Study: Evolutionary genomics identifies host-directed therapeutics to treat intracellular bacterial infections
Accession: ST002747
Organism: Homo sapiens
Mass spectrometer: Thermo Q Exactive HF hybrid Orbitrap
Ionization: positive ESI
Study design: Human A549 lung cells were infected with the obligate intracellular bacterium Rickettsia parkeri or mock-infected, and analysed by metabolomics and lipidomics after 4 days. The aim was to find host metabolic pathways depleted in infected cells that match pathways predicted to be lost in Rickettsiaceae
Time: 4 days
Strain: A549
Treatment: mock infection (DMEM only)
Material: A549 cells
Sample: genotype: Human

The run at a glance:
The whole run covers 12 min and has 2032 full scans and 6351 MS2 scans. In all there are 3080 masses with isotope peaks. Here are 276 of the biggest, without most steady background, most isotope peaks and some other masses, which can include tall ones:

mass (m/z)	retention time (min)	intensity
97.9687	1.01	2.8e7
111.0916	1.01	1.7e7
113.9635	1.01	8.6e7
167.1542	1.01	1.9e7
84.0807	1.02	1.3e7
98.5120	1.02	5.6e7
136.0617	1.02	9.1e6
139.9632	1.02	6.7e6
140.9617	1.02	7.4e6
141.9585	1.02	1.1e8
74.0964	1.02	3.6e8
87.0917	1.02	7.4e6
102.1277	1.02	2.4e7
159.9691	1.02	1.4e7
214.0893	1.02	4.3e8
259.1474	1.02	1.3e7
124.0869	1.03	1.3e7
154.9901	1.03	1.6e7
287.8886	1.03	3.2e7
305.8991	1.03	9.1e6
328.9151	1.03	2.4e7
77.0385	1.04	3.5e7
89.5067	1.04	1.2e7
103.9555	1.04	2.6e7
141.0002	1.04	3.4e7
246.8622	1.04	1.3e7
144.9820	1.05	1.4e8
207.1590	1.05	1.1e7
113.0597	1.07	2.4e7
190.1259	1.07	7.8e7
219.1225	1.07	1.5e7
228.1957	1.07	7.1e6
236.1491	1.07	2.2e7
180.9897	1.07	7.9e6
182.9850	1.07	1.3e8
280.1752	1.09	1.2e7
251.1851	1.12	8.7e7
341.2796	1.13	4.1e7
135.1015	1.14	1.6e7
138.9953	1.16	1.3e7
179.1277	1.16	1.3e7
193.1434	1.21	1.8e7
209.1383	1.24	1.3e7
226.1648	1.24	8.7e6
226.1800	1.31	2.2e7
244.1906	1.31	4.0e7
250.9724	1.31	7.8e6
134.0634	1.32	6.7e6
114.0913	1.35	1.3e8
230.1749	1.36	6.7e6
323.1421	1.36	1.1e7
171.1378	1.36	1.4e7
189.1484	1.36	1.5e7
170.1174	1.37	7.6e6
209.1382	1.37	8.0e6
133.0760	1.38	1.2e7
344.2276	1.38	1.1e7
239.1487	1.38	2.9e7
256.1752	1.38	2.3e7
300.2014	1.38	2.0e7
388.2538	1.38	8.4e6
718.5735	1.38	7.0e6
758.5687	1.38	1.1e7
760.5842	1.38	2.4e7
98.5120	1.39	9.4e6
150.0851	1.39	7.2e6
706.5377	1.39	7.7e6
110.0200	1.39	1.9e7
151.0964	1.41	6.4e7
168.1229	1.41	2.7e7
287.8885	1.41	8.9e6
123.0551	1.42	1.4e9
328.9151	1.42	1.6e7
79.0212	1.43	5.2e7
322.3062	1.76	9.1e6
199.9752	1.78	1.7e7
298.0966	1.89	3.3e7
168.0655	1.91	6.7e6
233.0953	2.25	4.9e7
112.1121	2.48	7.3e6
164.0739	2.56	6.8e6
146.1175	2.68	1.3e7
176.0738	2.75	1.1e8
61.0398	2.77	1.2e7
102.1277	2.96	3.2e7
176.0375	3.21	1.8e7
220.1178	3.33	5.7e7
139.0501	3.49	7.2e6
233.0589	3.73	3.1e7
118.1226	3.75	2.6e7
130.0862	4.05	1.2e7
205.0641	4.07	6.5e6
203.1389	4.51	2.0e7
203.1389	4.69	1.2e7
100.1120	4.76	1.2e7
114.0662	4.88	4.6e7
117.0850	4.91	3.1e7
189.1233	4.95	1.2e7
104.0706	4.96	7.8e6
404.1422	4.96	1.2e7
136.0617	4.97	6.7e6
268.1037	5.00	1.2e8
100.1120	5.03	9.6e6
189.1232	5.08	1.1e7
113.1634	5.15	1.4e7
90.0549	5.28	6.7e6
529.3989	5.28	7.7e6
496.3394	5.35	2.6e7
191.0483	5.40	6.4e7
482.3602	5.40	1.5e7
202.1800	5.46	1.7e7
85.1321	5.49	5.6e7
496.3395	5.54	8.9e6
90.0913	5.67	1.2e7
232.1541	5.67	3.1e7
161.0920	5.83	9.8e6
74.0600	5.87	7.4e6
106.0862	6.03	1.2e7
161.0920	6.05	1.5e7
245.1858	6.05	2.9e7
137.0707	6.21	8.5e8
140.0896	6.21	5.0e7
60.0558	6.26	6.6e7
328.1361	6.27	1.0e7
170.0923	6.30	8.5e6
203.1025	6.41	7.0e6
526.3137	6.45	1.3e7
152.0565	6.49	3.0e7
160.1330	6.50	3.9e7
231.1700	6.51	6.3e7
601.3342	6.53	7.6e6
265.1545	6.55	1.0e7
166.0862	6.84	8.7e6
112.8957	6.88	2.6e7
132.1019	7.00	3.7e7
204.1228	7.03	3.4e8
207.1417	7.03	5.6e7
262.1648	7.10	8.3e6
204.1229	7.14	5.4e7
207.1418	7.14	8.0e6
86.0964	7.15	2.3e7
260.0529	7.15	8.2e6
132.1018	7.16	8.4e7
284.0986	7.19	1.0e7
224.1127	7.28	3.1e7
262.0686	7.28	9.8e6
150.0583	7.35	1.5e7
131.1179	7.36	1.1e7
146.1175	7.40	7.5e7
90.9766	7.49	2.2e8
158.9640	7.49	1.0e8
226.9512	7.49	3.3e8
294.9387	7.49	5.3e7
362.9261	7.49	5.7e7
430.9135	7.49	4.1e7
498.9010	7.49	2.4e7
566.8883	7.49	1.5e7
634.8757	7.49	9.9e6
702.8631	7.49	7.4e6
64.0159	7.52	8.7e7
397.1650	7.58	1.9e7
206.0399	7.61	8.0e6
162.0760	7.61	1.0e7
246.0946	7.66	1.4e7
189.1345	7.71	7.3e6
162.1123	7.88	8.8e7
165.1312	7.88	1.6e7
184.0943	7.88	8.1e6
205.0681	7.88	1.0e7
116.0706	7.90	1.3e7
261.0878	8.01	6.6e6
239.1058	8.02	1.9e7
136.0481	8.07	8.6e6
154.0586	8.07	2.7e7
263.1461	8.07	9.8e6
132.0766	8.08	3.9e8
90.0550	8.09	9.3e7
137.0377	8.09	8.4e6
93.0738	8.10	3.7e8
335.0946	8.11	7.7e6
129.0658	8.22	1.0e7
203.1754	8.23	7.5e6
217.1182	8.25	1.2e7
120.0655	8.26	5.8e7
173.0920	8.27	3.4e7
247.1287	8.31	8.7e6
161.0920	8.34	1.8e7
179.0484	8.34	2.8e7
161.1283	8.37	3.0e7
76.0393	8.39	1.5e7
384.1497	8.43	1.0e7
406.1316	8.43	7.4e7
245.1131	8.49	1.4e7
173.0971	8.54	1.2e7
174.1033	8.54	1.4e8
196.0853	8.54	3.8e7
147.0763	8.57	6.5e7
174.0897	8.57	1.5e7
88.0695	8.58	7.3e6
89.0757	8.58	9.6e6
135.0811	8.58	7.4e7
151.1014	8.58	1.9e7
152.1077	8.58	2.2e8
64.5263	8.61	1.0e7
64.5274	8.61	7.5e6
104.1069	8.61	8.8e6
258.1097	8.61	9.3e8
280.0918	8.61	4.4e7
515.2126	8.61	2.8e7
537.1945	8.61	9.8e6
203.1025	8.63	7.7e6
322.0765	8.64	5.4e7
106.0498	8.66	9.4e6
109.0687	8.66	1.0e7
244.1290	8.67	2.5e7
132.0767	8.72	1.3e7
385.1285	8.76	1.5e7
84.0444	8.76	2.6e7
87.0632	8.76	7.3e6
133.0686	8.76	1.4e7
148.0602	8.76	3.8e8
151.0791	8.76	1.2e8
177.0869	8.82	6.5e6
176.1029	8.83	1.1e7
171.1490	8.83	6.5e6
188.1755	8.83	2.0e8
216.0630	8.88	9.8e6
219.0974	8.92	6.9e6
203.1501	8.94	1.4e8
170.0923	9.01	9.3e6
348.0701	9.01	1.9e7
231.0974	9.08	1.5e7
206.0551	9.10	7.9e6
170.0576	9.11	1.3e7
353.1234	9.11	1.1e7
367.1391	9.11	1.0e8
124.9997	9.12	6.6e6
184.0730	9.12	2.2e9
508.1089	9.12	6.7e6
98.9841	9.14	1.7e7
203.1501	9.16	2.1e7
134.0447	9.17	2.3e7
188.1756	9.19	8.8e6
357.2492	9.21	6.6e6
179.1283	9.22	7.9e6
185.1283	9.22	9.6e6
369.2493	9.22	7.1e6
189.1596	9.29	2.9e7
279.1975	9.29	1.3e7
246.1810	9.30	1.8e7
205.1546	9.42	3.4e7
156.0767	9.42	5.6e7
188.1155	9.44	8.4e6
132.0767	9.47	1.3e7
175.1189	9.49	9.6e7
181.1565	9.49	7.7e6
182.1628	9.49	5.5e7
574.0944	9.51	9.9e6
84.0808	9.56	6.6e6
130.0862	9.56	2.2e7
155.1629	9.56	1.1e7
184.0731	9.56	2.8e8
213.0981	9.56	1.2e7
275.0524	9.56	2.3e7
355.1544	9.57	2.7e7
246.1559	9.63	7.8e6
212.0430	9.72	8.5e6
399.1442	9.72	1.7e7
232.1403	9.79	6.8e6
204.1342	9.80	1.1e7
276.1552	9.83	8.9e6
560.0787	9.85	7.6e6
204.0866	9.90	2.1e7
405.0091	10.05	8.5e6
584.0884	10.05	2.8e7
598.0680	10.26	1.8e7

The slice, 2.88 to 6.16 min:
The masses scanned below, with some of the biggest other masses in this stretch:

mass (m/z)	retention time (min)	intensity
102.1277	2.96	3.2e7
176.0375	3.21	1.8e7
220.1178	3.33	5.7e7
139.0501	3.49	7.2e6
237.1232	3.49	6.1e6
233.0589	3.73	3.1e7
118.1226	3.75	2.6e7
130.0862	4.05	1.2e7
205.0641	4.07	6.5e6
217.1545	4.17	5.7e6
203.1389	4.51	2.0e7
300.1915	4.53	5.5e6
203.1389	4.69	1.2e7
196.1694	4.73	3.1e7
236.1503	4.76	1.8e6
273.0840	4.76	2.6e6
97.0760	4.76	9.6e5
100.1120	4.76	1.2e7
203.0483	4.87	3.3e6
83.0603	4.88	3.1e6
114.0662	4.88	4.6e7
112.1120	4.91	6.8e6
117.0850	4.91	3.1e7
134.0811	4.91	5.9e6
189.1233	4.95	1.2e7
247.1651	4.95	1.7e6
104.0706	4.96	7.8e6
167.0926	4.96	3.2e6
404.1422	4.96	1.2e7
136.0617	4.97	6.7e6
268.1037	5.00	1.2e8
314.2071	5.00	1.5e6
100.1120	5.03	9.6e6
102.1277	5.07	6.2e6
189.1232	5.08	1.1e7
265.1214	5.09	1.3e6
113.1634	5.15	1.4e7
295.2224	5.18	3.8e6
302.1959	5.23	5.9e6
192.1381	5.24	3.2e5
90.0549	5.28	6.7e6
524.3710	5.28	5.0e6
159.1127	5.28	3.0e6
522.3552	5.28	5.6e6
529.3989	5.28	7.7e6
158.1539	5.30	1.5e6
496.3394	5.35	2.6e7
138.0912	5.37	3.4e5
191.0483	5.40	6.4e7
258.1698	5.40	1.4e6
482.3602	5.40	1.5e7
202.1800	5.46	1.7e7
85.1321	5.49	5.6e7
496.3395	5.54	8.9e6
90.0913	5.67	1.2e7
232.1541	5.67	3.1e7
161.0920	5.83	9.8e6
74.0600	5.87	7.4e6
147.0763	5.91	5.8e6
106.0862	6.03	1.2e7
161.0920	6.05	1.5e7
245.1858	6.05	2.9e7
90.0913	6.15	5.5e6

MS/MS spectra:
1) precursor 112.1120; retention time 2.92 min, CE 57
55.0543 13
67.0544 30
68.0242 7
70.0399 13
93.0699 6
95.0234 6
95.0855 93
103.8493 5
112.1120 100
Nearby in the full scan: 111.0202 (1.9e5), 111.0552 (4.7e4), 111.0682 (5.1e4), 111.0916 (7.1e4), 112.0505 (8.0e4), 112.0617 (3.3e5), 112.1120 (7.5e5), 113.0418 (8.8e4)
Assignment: Ion formula C7H14N+; adduct and structure open. Estimated probability 1.00.
Peak formulas, by exact mass: 55.0543: C4H7+ loss of C3H7N; 67.0544: C5H7+ loss of C2H7N; 95.0855: C7H11+ loss of NH3; 112.1120: C7H14N+ (precursor)

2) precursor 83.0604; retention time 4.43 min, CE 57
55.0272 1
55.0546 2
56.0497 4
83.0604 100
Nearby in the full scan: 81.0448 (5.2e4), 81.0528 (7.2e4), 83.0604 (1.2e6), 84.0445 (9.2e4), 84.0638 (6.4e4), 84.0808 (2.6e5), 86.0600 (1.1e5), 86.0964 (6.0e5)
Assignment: Ion C4H7N2+, likely [M+H]+ of C4H6N2; structure open. A better scan would help confirm this. Estimated probability 0.86.
Possible structures for C4H6N2 [M+H]+ (probability): Fomepizole, Cc1cn[nH]c1, p=0.31; 4-methylimidazole, Cc1cnc[nH]1, p=0.05; N-methylpyrazole, Cn1cccn1, p=0.03; 5-methyl-1H-pyrazole, Cc1ccn[nH]1, p=0.03; 1-Methylimidazole, Cn1ccnc1, p=0.03; not listed, p=0.55
Peak formulas, by exact mass: 56.0497: C3H6N+ loss of HCN; 83.0604: C4H7N2+ (precursor)

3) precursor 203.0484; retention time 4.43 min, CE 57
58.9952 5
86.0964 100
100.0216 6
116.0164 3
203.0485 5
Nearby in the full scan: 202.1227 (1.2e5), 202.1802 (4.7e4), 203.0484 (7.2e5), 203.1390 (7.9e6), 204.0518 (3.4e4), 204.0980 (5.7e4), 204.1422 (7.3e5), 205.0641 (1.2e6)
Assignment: Ion formula probably C7H11N2O3S+. This spectrum alone may not be enough to confirm it. Much of the strong signal is not assigned to this ion. The spectrum may be mixed.

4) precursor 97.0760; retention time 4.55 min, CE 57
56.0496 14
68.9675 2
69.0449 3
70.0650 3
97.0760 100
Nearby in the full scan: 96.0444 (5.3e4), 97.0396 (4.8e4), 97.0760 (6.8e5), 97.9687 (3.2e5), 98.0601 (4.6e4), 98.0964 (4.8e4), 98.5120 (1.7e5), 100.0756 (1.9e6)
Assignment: Ion formula C5H9N2+; adduct and structure open. Estimated probability 1.00. Likely class: Azoles.
Peak formulas, by exact mass: 56.0496: C3H6N+ loss of C2H3N; 69.0449: C3H5N2+ loss of C2H4; 70.0650: C4H8N+ loss of HCN; 97.0760: C5H9N2+ (precursor)

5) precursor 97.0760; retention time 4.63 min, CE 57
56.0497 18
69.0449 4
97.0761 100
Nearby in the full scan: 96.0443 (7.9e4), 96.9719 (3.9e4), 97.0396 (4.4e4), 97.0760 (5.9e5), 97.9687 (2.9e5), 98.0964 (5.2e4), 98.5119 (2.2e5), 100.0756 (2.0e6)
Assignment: Ion formula C5H9N2+; adduct and structure open. Estimated probability 0.98.
Peak formulas, by exact mass: 56.0497: C3H6N+ loss of C2H3N; 69.0449: C3H5N2+ loss of C2H4; 97.0761: C5H9N2+ (precursor)

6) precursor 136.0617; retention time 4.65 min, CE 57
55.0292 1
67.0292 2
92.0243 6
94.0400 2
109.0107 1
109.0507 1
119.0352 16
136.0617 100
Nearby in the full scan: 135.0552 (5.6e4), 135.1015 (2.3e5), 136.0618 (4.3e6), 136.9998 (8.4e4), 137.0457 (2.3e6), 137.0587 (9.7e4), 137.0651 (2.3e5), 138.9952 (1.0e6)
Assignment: Ion formula C5H6N5+; adduct and structure open. Estimated probability 1.00. Likely class: Imidazopyrimidines. Possibly formed in the source.
Peak formulas, by exact mass: 67.0292: C3H3N2+ loss of C2H3N3; 92.0243: C4H2N3+ loss of CH4N2; 94.0400: C4H4N3+ loss of CH2N2; 109.0507: C4H5N4+ loss of HCN; 119.0352: C5H3N4+ loss of NH3; 136.0617: C5H6N5+ (precursor)

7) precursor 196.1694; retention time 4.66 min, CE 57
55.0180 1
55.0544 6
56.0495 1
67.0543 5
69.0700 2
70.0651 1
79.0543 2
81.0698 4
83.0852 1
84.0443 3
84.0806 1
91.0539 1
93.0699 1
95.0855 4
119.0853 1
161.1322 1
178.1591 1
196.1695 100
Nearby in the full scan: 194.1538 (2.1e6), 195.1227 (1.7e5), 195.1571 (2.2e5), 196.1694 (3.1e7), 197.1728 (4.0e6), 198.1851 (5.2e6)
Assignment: Ion C12H22NO+, likely [M+H]+ of C12H21NO; structure open. Estimated probability 0.75.
Possible structures for C12H21NO [M+H]+ (probability): 5-[(E)-oct-1-enyl]pyrrolidin-2-one, CCCCCCC=CC1CCC(=O)N1, p=0.17; not listed, p=0.83
Peak formulas, by exact mass: 55.0180: C3H3O+; 55.0544: C4H7+; 56.0495: C3H6N+; 67.0543: C5H7+; 69.0700: C5H9+; 70.0651: C4H8N+; 79.0543: C6H7+; 81.0698: C6H9+; 83.0852: C6H11+; 84.0443: C4H6NO+; 84.0806: C5H10N+; 91.0539: C7H7+; 93.0699: C7H9+; 95.0855: C7H11+; 119.0853: C9H11+; 161.1322: C12H17+ loss of H2O + NH3; 178.1591: C12H20N+ loss of H2O; 196.1695: C12H22NO+ (precursor)

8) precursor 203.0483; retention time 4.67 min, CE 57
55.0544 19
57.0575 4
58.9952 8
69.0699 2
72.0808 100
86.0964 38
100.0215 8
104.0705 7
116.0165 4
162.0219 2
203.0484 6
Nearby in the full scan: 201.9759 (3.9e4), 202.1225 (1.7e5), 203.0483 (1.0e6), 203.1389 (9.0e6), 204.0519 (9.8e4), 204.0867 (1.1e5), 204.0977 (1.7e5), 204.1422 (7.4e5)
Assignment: Ion formula C7H11N2O3S+; adduct and structure open. Estimated probability 0.95. Likely class: Carboxylic acids and derivatives.
Possible structures for C7H10N2O3S [M+H]+ (probability): CC1=NC(C(=O)NCC(=O)O)CS1 (in silico), p=0.18; not listed, p=0.82
Peak formulas, by exact mass: 55.0544: C4H7+; 58.9952: C2H3S+; 72.0808: C4H10N+; 100.0215: C4H6NS+; 104.0705: C4H10NO2+ loss of C3HNOS; 116.0165: C4H6NOS+ loss of C3H5NO2; 203.0484: C7H11N2O3S+ (precursor)

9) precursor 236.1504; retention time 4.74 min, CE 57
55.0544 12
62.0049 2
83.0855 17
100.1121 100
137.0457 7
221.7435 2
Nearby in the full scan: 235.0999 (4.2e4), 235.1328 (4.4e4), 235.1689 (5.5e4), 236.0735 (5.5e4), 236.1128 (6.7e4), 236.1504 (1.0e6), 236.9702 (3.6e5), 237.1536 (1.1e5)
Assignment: Ion C11H18N5O+, likely [M+H]+ of C11H17N5O; structure open. Estimated probability 0.82.
Possible structures for C11H17N5O [M+H]+ (probability): NCCCCCCOc1ncnc2nc[nH]c12 (in silico), p=0.11; NCCCCCCn1cnc2c(=O)[nH]cnc21 (in silico), p=0.08; not listed, p=0.81
Peak formulas, by exact mass: 55.0544: C4H7+; 83.0855: C6H11+; 100.1121: C6H14N+; 137.0457: C5H5N4O+ loss of C6H13N

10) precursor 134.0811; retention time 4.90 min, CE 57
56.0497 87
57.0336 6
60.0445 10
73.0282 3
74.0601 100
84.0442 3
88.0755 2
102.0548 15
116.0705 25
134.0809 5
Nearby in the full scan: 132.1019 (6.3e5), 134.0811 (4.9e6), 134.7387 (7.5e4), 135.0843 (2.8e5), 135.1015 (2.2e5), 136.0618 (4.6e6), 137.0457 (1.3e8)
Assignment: Ion formula C5H12NO3+; adduct and structure open. Estimated probability 1.00. Likely class: Carboxylic acids and derivatives.
Peak formulas, by exact mass: 56.0497: C3H6N+ loss of C2H6O3; 57.0336: C3H5O+ loss of C2H7NO2; 60.0445: C2H6NO+ loss of C3H6O2; 74.0601: C3H8NO+ loss of C2H4O2; 102.0548: C4H8NO2+ loss of CH4O; 116.0705: C5H10NO2+ loss of H2O; 134.0809: C5H12NO3+ (precursor)

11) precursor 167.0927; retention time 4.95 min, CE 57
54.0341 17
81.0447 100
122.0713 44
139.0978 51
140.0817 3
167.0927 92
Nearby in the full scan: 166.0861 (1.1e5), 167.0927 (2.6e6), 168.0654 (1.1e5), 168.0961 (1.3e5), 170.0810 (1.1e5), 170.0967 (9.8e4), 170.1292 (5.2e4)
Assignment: Ion formula C7H11N4O+; adduct and structure open. Estimated probability 1.00.
Peak formulas, by exact mass: 54.0341: C3H4N+; 81.0447: C4H5N2+ loss of C3H6N2O; 122.0713: C6H8N3+ loss of CH3NO; 139.0978: C6H11N4+ loss of CO; 167.0927: C7H11N4O+ (precursor)

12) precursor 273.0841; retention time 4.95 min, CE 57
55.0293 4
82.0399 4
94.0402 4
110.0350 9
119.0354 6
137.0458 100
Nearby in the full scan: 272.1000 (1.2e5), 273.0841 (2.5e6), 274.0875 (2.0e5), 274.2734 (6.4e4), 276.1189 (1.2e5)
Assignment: Ion formula C10H9N8O2+; adduct and structure open. Estimated probability 0.98. Likely class: Imidazopyrimidines.
Peak formulas, by exact mass: 55.0293: C2H3N2+; 110.0350: C4H4N3O+; 119.0354: C5H3N4+; 137.0458: C5H5N4O+

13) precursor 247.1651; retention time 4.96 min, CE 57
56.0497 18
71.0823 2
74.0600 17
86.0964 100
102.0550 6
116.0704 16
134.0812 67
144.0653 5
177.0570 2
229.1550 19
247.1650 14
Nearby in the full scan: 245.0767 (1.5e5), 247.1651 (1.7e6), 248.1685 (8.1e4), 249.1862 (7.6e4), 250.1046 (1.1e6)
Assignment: Ion C11H23N2O4+, likely [M+H]+ of C11H22N2O4; structure open. Estimated probability 1.00. Likely class: Carboxylic acids and derivatives.
Possible structures for C11H22N2O4 [M+H]+ (probability): CCC(C)C(N)C(=O)NC(C(=O)OC)C(C)O (in silico), p=0.10; not listed, p=0.90
Peak formulas, by exact mass: 56.0497: C3H6N+; 74.0600: C3H8NO+; 86.0964: C5H12N+; 102.0550: C4H8NO2+; 116.0704: C5H10NO2+; 134.0812: C5H12NO3+; 144.0653: C6H10NO3+; 229.1550: C11H21N2O3+ loss of H2O; 247.1650: C11H23N2O4+ (precursor)

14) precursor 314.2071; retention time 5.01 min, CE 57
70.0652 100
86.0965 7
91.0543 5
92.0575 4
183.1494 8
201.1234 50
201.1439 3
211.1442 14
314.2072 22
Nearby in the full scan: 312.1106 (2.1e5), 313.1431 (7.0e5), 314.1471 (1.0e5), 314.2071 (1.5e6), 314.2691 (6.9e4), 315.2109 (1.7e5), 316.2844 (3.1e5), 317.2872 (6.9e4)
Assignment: Ion C15H28N3O4+, likely [M+H]+ of C15H27N3O4; structure open. Estimated probability 0.99.
Peak formulas, by exact mass: 70.0652: C4H8N+; 86.0965: C5H12N+; 91.0543: C7H7+; 183.1494: C10H19N2O+; 201.1234: C9H17N2O3+; 211.1442: C11H19N2O2+; 314.2072: C15H28N3O4+ (precursor)

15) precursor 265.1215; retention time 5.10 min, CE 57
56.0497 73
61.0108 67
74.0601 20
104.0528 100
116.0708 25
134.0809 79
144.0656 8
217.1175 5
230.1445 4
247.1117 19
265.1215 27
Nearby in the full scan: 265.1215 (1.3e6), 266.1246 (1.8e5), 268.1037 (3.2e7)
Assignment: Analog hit: Met-Leu | CSCCC(N)C(=O)NC(CC(C)C)C(=O)O | [M+H]+ | delta +1.9793 | +O -CH2. That gives C10H20N2O4S ([M+H]+). The formula is firmer than the structure.
Peak formulas, by exact mass: 56.0497: C3H6N+; 61.0108: C2H5S+; 74.0601: C3H8NO+; 104.0528: C4H10NS+; 116.0708: C5H10NO2+; 134.0809: C5H12NO3+; 217.1175: C9H17N2O4+ loss of CH4S; 265.1215: C10H21N2O4S+ (precursor)

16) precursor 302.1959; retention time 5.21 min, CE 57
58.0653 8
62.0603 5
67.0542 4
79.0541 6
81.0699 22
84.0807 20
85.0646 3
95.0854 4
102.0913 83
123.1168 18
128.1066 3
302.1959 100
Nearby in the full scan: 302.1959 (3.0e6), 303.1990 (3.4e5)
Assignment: Ion C15H28NO5+, likely [M+H]+ of C15H27NO5; structure open. Estimated probability 0.94.
Peak formulas, by exact mass: 58.0653: C3H8N+; 62.0603: C2H8NO+; 67.0542: C5H7+; 79.0541: C6H7+; 81.0699: C6H9+; 84.0807: C5H10N+; 95.0854: C7H11+; 102.0913: C5H12NO+; 123.1168: C9H15+; 302.1959: C15H28NO5+ (precursor)

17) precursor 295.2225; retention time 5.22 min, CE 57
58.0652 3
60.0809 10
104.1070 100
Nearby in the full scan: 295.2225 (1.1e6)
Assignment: Formula candidates: C13H31N2O5+ 0.29. Low-mass fragments fit 104.1070 C5H14NO+, 60.0809 C3H10N+.

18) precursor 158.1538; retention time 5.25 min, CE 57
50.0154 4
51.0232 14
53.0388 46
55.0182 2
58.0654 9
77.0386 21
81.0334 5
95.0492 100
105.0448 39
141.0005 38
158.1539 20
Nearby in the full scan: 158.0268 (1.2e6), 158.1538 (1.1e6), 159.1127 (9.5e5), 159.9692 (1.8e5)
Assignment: Ion formula probably C9H20NO+. This spectrum alone may not be enough to confirm it. Much of the strong signal is not assigned to this ion. The spectrum may be mixed.

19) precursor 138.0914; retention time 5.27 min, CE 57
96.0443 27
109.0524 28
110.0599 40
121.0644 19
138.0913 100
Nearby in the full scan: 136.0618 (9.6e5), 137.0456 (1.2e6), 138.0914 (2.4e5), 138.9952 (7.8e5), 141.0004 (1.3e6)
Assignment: Ion C8H12NO+, likely [M+H]+ of C8H11NO; structure open. Estimated probability 0.96.
Possible structures (probability): o-phenetidine, CCOc1ccccc1N as [M+H]+, p=0.07; p-phenetidine, CCOc1ccc(N)cc1 as [M+H]+, p=0.06; 3-ethoxy-1-methylpyridin-1-ium, CCOc1ccc[n+](C)c1 as [M]+, p=0.03; not listed, p=0.84
Peak formulas, by exact mass: 96.0443: C5H6NO+ loss of C3H6; 109.0524: C6H7NO+•; 110.0599: C6H8NO+ loss of C2H4; 121.0644: C8H9O+ loss of NH3; 138.0913: C8H12NO+ (precursor)

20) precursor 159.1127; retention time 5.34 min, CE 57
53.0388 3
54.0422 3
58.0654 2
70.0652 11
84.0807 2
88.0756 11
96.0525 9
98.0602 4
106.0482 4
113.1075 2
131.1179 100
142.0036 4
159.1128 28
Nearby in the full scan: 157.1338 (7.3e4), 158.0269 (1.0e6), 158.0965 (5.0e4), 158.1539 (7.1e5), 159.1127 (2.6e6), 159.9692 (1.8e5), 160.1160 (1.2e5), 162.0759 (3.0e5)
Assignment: Ion formula C7H15N2O2+; adduct and structure open. Estimated probability 0.99. Likely class: Diazinanes.
Peak formulas, by exact mass: 70.0652: C4H8N+ loss of C3H7NO2; 88.0756: C4H10NO+ loss of C3H5NO; 98.0602: C5H8NO+ loss of C2H7NO; 131.1179: C6H15N2O+ loss of CO; 159.1128: C7H15N2O2+ (precursor)

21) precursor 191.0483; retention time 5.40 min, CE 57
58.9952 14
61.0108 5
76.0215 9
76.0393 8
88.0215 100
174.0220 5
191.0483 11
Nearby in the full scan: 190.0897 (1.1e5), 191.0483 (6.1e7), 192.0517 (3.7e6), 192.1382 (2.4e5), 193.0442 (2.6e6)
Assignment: Ion C6H11N2O3S+, likely [M+H]+ of C6H10N2O3S; structure open. Estimated probability 1.00. Likely class: Carboxylic acids and derivatives.
Possible structures for C6H10N2O3S [M+H]+ (probability): 2-[[(4R)-1,3-thiazolidine-4-carbonyl]amino]acetic acid, O=C(O)CNC(=O)C1CSCN1 (in silico), p=0.19; not listed, p=0.81
Peak formulas, by exact mass: 58.9952: C2H3S+; 61.0108: C2H5S+; 76.0215: C2H6NS+; 76.0393: C2H6NO2+; 88.0215: C3H6NS+; 174.0220: C6H8NO3S+ loss of NH3; 191.0483: C6H11N2O3S+ (precursor)

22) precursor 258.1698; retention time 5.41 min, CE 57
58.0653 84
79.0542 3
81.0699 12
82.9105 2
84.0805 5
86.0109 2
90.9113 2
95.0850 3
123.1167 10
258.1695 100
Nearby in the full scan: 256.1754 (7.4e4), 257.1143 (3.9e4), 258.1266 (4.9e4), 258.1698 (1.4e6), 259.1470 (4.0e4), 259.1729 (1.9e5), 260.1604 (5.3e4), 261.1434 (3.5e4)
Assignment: Ion formula C13H24NO4+; adduct and structure open. Estimated probability 1.00.
Peak formulas, by exact mass: 58.0653: C3H8N+; 81.0699: C6H9+; 84.0805: C5H10N+; 95.0850: C7H11+; 123.1167: C9H15+; 258.1695: C13H24NO4+ (precursor)

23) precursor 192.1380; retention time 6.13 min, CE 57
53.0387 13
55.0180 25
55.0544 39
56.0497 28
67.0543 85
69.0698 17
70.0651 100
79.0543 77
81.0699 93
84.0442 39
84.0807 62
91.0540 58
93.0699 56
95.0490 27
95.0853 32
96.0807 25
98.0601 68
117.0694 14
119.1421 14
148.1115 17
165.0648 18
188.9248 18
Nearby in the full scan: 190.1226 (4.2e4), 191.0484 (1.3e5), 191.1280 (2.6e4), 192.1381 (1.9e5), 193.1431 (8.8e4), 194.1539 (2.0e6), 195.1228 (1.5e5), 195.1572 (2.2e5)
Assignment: Low-mass fragments fit 117.0694 C9H9+, 98.0601 C5H8NO+, 96.0807 C6H10N+, 95.0853 C7H11+, 95.0490 C6H7O+, 93.0699 C7H9+, 91.0540 C7H7+, 84.0807 C5H10N+, 84.0442 C4H6NO+, 81.0699 C6H9+, 79.0543 C6H7+, 70.0651 C4H8N+, 69.0698 C5H9+, 67.0543 C5H7+, 56.0497 C3H6N+, 55.0544 C4H7+, 55.0180 C3H3O+, 53.0387 C4H5+.

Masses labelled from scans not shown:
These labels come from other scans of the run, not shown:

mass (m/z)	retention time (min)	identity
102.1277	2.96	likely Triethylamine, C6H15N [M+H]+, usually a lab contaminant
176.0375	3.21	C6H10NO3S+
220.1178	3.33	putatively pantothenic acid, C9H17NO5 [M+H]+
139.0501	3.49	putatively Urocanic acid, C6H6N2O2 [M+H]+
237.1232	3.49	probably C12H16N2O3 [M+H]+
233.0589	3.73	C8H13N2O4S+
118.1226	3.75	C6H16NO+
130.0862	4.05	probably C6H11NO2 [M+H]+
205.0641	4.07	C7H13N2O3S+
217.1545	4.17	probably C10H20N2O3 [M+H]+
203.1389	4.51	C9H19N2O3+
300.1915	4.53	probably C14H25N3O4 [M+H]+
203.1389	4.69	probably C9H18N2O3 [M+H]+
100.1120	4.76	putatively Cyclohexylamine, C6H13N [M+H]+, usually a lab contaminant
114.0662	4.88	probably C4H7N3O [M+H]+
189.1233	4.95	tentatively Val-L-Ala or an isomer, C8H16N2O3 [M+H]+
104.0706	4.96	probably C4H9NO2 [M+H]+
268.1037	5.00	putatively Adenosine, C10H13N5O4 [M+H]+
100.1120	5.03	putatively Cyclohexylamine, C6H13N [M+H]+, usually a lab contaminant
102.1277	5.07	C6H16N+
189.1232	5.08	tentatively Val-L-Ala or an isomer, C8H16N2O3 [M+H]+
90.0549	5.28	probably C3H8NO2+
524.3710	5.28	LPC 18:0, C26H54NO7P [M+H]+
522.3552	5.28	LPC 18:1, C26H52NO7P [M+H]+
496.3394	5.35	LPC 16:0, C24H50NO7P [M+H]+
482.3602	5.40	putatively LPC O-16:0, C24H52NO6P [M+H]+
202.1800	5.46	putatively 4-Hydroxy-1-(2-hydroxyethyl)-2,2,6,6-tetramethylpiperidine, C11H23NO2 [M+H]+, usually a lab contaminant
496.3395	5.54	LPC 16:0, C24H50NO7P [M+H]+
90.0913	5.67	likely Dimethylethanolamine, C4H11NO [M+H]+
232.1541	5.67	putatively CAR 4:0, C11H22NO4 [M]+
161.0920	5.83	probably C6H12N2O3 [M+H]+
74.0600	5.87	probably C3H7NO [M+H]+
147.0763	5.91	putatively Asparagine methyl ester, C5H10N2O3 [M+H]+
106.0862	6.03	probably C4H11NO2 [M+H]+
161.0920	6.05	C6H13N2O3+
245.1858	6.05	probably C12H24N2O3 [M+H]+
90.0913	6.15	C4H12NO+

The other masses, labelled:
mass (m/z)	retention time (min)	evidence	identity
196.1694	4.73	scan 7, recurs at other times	probably C12H21NO [M+H]+ (perhaps background, or a peak's tail)
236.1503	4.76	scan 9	probably C11H17N5O [M+H]+
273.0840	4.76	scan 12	C10H9N8O2+
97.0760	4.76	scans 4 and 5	C5H9N2+
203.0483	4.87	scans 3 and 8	tentatively C7H11N2O3S+ (the spectrum may be mixed)
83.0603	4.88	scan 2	probably C4H6N2 [M+H]+
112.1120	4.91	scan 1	C7H14N+
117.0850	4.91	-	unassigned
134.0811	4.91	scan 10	C5H12NO3+
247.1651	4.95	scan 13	probably C11H22N2O4 [M+H]+
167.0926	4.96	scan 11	C7H11N4O+
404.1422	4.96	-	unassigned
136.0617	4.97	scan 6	C5H6N5+
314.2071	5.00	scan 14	probably C15H27N3O4 [M+H]+
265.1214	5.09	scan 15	probably C10H20N2O4S [M+H]+
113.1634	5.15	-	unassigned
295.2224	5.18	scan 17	unassigned
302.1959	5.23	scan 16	probably C15H27NO5 [M+H]+
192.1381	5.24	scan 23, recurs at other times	unassigned (perhaps background, or a peak's tail)
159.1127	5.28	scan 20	C7H15N2O2+
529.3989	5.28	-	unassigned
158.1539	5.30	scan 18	tentatively C9H20NO+ (the spectrum may be mixed)
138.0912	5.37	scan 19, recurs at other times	probably C8H11NO [M+H]+ (perhaps background, or a peak's tail)
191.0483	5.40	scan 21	probably C6H10N2O3S [M+H]+
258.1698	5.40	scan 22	C13H24NO4+
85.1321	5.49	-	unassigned